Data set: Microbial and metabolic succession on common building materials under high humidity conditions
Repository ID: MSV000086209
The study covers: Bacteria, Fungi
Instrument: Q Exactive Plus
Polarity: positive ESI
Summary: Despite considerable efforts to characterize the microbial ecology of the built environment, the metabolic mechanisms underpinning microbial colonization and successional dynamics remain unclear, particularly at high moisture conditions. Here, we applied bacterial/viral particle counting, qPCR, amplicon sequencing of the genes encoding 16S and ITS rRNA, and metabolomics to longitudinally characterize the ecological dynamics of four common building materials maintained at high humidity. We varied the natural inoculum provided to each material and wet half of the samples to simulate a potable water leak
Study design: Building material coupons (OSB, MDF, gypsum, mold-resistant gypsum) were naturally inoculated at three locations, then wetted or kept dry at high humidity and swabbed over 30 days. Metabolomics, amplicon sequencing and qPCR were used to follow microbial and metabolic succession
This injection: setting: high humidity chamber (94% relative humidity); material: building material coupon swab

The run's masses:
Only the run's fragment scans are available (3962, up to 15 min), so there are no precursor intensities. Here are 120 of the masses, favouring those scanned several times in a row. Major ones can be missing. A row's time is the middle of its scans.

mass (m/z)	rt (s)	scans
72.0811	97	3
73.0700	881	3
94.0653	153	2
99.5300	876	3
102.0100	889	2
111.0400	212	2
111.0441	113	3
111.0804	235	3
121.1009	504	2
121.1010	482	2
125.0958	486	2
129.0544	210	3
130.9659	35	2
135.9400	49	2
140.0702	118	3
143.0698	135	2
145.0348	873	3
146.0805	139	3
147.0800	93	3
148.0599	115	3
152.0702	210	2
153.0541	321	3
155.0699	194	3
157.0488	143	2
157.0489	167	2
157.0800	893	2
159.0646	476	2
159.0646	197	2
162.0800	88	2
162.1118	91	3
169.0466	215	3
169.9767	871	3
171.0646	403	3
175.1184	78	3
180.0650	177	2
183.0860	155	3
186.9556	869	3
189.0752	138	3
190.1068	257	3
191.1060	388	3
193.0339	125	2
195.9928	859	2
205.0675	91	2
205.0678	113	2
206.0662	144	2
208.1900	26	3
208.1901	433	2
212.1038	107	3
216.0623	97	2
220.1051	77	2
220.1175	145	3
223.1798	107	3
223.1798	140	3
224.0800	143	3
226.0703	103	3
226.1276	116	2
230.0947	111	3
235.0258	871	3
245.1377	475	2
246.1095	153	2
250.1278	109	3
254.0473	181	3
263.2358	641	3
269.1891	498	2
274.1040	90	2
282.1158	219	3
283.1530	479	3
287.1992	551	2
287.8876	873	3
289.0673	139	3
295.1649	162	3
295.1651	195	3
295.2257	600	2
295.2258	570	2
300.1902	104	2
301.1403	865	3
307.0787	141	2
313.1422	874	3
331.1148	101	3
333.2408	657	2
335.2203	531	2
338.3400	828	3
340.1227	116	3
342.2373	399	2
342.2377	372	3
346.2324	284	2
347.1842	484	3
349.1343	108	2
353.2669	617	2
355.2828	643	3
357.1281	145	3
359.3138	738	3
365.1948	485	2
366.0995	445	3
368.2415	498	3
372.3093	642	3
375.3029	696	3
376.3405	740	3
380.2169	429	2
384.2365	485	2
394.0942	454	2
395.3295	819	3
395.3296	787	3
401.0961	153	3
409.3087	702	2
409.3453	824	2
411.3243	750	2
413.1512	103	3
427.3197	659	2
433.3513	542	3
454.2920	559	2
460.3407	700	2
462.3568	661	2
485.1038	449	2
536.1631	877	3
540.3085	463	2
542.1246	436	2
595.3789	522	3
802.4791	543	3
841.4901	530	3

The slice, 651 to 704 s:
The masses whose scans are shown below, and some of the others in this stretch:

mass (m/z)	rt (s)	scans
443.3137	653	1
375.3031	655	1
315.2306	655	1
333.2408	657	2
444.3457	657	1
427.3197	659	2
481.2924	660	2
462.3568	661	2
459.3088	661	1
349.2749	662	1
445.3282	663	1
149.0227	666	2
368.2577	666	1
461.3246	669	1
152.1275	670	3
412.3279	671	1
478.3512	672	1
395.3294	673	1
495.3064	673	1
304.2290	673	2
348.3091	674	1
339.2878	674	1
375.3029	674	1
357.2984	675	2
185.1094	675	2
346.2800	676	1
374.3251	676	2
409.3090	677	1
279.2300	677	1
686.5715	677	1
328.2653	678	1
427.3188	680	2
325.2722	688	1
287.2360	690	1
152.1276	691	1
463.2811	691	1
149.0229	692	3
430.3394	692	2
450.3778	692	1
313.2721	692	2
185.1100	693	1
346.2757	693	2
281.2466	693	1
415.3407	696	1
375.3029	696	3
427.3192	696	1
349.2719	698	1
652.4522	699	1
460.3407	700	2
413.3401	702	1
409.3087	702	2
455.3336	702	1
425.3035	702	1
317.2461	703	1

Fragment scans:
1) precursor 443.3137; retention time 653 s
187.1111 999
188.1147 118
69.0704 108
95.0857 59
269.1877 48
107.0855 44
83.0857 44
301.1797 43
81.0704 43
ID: Best ion formula, uncertain: C28H43O4+. Confidence 0.79.
Peak formulas, by exact mass:
  301.1797: C19H25O3+
  187.1111: C13H15O+
  107.0855: C8H11+
  95.0857: C7H11+
  83.0857: C6H11+
  81.0704: C6H9+
  69.0704: C5H9+

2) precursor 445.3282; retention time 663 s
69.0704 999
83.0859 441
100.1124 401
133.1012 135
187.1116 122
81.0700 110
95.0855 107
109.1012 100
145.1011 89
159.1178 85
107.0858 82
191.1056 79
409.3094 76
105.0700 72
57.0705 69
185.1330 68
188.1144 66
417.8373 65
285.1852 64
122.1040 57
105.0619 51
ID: Likely formula C28H44O4 ([M+H]+, ion C28H45O4+). A better scan would help confirm this. Confidence 0.74.
Peak formulas, by exact mass:
  409.3094: C28H41O2+ (2 H2O lost)
  285.1852: C19H25O2+
  191.1056: C12H15O2+
  187.1116: C13H15O+
  185.1330: C14H17+
  145.1011: C11H13+
  133.1012: C10H13+
  109.1012: C8H13+
  107.0858: C8H11+
  105.0700: C8H9+
  95.0855: C7H11+
  83.0859: C6H11+
  81.0700: C6H9+
  69.0704: C5H9+
  57.0705: C4H9+

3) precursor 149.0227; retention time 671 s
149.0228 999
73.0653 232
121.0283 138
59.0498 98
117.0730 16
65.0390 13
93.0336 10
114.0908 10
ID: The ion is C8H5O3+.

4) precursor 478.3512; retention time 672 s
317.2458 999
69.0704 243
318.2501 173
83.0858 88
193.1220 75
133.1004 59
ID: Best ion formula, uncertain: C28H48NO5+. Confidence 0.51.
Peak formulas, by exact mass:
  317.2458: C21H33O2+
  193.1220: C12H17O2+
  133.1004: C10H13+
  83.0858: C6H11+
  69.0704: C5H9+

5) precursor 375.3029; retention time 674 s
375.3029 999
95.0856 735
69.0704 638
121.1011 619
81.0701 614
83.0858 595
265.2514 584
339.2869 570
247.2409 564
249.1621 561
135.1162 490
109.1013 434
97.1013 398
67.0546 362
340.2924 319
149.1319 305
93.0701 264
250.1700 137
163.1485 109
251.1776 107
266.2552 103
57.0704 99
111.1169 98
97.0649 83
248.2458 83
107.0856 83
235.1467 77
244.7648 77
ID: Best ion formula, uncertain: C28H39+. Another ion of the same compound would help confirm this. Confidence 0.58.
Peak formulas, by exact mass:
  375.3029: C28H39+ precursor
  247.2409: C18H31+
  163.1485: C12H19+
  149.1319: C11H17+
  135.1162: C10H15+
  121.1011: C9H13+
  111.1169: C8H15+
  109.1013: C8H13+
  107.0856: C8H11+
  97.1013: C7H13+
  95.0856: C7H11+
  93.0701: C7H9+
  83.0858: C6H11+
  81.0701: C6H9+
  69.0704: C5H9+
  67.0546: C5H7+
  57.0704: C4H9+

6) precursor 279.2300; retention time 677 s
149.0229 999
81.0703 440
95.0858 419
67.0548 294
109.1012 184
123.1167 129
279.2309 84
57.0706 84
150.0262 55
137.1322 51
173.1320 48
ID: The ion is C18H31O2+. Confidence 1.00. Class: Fatty Acyls.
Peak formulas, by exact mass:
  279.2309: C18H31O2+ precursor
  137.1322: C10H17+
  123.1167: C9H15+
  109.1012: C8H13+
  95.0858: C7H11+
  81.0703: C6H9+
  67.0548: C5H7+
  57.0706: C4H9+

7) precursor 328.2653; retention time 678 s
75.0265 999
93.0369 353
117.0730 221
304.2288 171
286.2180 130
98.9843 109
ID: Candidate ion formulas, none certain: C19H38NOS+, score 0.48. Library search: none.

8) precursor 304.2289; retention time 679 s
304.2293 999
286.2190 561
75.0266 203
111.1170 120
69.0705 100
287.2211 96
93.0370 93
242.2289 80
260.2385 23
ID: Neutral losses: H2O to 286.2190. By mass alone: 111.1170 C8H15+. Candidate ion formulas, none certain: C16H34NO2S+, score 0.30. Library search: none.

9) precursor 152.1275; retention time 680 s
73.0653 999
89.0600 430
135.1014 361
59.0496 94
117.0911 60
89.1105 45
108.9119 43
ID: [M+NH4]+ of C6H14O3, probably 2-(2-Ethoxyethoxy)ethanol, CCOCCOCCO. Confidence 0.81. Class: Organooxygen compounds.
Peak formulas, by exact mass:
  135.1014: C6H15O3+ (NH3 lost)
  117.0911: C6H13O2+ (H2O + NH3 lost)
  89.0600: C4H9O2+
  73.0653: C4H9O+ (piece *CCOCC)
  59.0496: C3H7O+
Ranked candidates for C6H14O3 [M+NH4]+:
  2-(2-Ethoxyethoxy)ethanol, CCOCCOCCO (81%)
  not listed (19%)

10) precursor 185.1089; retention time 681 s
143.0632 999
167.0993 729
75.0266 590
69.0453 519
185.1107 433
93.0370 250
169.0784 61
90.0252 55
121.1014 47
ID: Neutral losses: H2O to 167.0993, C3H6 to 143.0632. Formula: undetermined. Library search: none.

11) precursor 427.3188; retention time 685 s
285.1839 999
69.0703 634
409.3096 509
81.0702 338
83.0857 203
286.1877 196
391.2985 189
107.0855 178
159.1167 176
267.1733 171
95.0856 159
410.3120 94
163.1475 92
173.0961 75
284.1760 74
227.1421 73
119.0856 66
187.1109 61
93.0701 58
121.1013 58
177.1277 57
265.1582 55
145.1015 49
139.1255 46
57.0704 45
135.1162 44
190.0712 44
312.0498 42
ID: Best ion formula, uncertain: C28H43O3+. A better scan would help confirm this. Confidence 0.87.
Peak formulas, by exact mass:
  409.3096: C28H41O2+ (H2O lost)
  391.2985: C28H39O+ (2 H2O lost)
  285.1839: C19H25O2+
  267.1733: C19H23O+
  227.1421: C16H19O+
  187.1109: C13H15O+
  177.1277: C12H17O+
  173.0961: C12H13O+
  163.1475: C12H19+
  159.1167: C12H15+
  145.1015: C11H13+
  135.1162: C10H15+
  121.1013: C9H13+
  119.0856: C9H11+
  107.0855: C8H11+
  95.0856: C7H11+
  93.0701: C7H9+
  83.0857: C6H11+
  81.0702: C6H9+
  69.0703: C5H9+
  57.0704: C4H9+

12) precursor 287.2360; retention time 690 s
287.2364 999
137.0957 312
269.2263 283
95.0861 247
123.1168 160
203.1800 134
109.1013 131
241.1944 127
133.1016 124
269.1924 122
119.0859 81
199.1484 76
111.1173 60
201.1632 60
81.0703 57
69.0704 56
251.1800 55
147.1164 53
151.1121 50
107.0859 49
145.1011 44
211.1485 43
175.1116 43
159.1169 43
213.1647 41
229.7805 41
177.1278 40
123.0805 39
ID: The ion is C20H31O+. Confidence 0.99.
Peak formulas, by exact mass:
  287.2364: C20H31O+ precursor
  269.2263: C20H29+ (H2O lost)
  241.1944: C18H25+ (C2H6O lost)
  203.1800: C15H23+ (C5H8O lost)
  201.1632: C15H21+ (C5H10O lost)
  199.1484: C15H19+ (C5H12O lost)
  177.1278: C12H17O+
  175.1116: C12H15O+
  159.1169: C12H15+
  151.1121: C10H15O+
  147.1164: C11H15+
  145.1011: C11H13+
  137.0957: C9H13O+
  133.1016: C10H13+
  123.1168: C9H15+
  123.0805: C8H11O+
  119.0859: C9H11+
  111.1173: C8H15+
  109.1013: C8H13+
  107.0859: C8H11+
  95.0861: C7H11+
  81.0703: C6H9+
  69.0704: C5H9+

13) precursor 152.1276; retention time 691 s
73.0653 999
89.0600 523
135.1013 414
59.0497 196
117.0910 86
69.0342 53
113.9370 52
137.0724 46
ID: [M+NH4]+ of C6H14O3, probably 2-(2-Ethoxyethoxy)ethanol, CCOCCOCCO. Confidence 0.81. Class: Organooxygen compounds.
Peak formulas, by exact mass:
  135.1013: C6H15O3+ (NH3 lost)
  117.0910: C6H13O2+ (H2O + NH3 lost)
  89.0600: C4H9O2+
  73.0653: C4H9O+ (piece *CCOCC)
  69.0342: C4H5O+
  59.0497: C3H7O+
Ranked candidates for C6H14O3 [M+NH4]+:
  2-(2-Ethoxyethoxy)ethanol, CCOCCOCCO (81%)
  not listed (19%)

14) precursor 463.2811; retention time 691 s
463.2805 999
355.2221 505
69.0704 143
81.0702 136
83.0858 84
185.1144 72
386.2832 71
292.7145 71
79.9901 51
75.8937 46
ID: Best ion formula, uncertain: C23H44O7P+. A better scan would help confirm this.

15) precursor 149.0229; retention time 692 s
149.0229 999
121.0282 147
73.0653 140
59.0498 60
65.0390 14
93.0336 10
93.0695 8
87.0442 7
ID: The ion is C8H5O3+.

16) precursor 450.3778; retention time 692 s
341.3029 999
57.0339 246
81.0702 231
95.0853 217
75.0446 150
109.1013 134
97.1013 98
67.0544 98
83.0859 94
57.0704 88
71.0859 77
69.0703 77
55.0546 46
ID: The ion is C24H52NO6+.

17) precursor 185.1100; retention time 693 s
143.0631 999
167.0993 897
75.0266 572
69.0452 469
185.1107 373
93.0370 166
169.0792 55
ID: Neutral losses: H2O to 167.0993, C3H6 to 143.0631. By mass alone: 69.0452 C3H5N2+. Formula: undetermined. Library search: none.

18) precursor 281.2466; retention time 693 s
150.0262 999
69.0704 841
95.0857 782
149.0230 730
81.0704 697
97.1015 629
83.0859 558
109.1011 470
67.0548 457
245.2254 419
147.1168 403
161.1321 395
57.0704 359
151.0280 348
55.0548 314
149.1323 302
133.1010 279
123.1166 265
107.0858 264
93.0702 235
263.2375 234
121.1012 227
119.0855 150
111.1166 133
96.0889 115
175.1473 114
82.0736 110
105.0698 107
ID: The ion is C18H33O2+. Confidence 1.00. Class: Fatty Acyls.
Peak formulas, by exact mass:
  263.2375: C18H31O+ (H2O lost)
  245.2254: C18H29+ (2 H2O lost)
  149.1323: C11H17+
  147.1168: C11H15+
  133.1010: C10H13+
  123.1166: C9H15+
  121.1012: C9H13+
  119.0855: C9H11+
  111.1166: C8H15+
  109.1011: C8H13+
  107.0858: C8H11+
  105.0698: C8H9+
  97.1015: C7H13+
  95.0857: C7H11+
  93.0702: C7H9+
  83.0859: C6H11+
  81.0704: C6H9+
  69.0704: C5H9+
  67.0548: C5H7+
  57.0704: C4H9+
  55.0548: C4H7+

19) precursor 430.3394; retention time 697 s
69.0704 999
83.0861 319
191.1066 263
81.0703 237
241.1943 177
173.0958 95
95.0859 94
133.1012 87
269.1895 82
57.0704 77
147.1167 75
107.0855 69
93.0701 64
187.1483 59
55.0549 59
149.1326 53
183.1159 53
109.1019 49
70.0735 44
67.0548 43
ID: Best ion formula, uncertain: C28H45O3+. What was isolated is the M+1 isotope of that ion. Confidence 0.66.

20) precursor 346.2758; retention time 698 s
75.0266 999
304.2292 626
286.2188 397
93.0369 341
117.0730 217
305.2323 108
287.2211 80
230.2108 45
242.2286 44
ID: Neutral losses: C3H6 to 304.2292. Candidate ion formulas, none certain: C19H40NO2S+, score 0.20. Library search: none.

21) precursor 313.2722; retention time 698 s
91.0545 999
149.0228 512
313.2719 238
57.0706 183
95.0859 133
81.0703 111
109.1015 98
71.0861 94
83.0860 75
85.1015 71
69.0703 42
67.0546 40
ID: A weak lead: MG 16:0, C19H38O4, [M+H-H2O]+. Confidence 0.57.
Peak formulas, by exact mass:
  313.2719: C19H37O3+ precursor
  109.1015: C8H13+
  95.0859: C7H11+
  91.0545: C7H7+
  85.1015: C6H13+
  83.0860: C6H11+
  81.0703: C6H9+
  71.0861: C5H11+
  69.0703: C5H9+
  67.0546: C5H7+
  57.0706: C4H9+

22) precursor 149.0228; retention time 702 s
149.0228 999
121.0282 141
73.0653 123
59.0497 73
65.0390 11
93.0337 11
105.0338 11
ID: The ion is C8H5O3+.

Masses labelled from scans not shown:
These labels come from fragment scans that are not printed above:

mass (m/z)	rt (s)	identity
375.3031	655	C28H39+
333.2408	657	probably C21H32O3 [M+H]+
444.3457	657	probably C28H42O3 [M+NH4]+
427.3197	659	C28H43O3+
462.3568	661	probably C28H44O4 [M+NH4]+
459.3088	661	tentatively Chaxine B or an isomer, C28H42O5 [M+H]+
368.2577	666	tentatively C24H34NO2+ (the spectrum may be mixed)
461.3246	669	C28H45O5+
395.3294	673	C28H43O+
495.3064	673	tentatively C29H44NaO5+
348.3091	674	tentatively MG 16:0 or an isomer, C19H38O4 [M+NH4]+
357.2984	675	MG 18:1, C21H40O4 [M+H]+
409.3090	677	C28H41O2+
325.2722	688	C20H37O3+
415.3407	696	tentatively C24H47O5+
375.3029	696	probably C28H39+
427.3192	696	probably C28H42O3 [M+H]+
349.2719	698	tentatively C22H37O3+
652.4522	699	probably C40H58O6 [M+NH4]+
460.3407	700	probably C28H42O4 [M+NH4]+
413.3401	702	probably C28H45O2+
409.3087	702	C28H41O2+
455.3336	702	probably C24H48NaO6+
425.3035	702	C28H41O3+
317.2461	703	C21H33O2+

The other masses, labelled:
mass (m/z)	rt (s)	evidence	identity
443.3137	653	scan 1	tentatively C28H43O4+
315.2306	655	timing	probably [M+H-H2O]+ of the molecule that gives 333.2408 (C21H32O3)
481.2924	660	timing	probably [M+Na]+ of the molecule that gives 459.3088 (tentatively Chaxine B or an isomer)
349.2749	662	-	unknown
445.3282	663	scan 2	probably C28H44O4 [M+H]+
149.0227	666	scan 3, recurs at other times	probably C8H5O3+ (perhaps background, or a peak's tail)
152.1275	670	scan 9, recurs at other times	likely 2-(2-Ethoxyethoxy)ethanol, C6H14O3 [M+NH4]+, usually a lab contaminant (perhaps background, or a peak's tail)
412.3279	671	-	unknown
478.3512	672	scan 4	tentatively C28H48NO5+
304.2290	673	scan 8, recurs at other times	unknown (perhaps background, or a peak's tail)
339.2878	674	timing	probably [M+H-H2O]+ of the molecule that gives 357.2984 (MG 18:1)
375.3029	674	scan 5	tentatively C28H39+
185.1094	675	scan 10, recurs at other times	unknown (perhaps background, or a peak's tail)
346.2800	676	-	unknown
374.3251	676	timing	probably [M+NH4]+ of the molecule that gives 357.2984 (MG 18:1)
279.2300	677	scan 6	C18H31O2+
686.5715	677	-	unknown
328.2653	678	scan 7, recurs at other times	unknown (perhaps background, or a peak's tail)
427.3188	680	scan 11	tentatively C28H43O3+
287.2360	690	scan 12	C20H31O+
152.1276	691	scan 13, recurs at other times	likely 2-(2-Ethoxyethoxy)ethanol, C6H14O3 [M+NH4]+, usually a lab contaminant (perhaps background, or a peak's tail)
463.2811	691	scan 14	tentatively C23H44O7P+
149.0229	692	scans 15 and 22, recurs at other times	probably C8H5O3+ (perhaps background, or a peak's tail)
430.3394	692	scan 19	perhaps an isotope peak of C28H45O3+
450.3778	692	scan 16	probably C24H52NO6+
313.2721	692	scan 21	tentatively MG 16:0, C19H38O4 [M+H-H2O]+
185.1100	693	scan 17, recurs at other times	unknown (perhaps background, or a peak's tail)
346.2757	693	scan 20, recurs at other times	unknown (perhaps background, or a peak's tail)
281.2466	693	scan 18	C18H33O2+

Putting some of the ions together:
- At 657 s, 2 masses probably come from one molecule, C21H32O3: 333.2408 [M+H]+ and 315.2306 [M+H-H2O]+.
- At 661 s, 2 masses probably come from one molecule, tentatively Chaxine B or an isomer (C28H42O5): 459.3088 [M+H]+ and 481.2924 [M+Na]+.
- At 675 s, 3 masses probably come from one molecule, MG 18:1 (C21H40O4): 357.2984 [M+H]+, 374.3251 [M+NH4]+ and 339.2878 [M+H-H2O]+.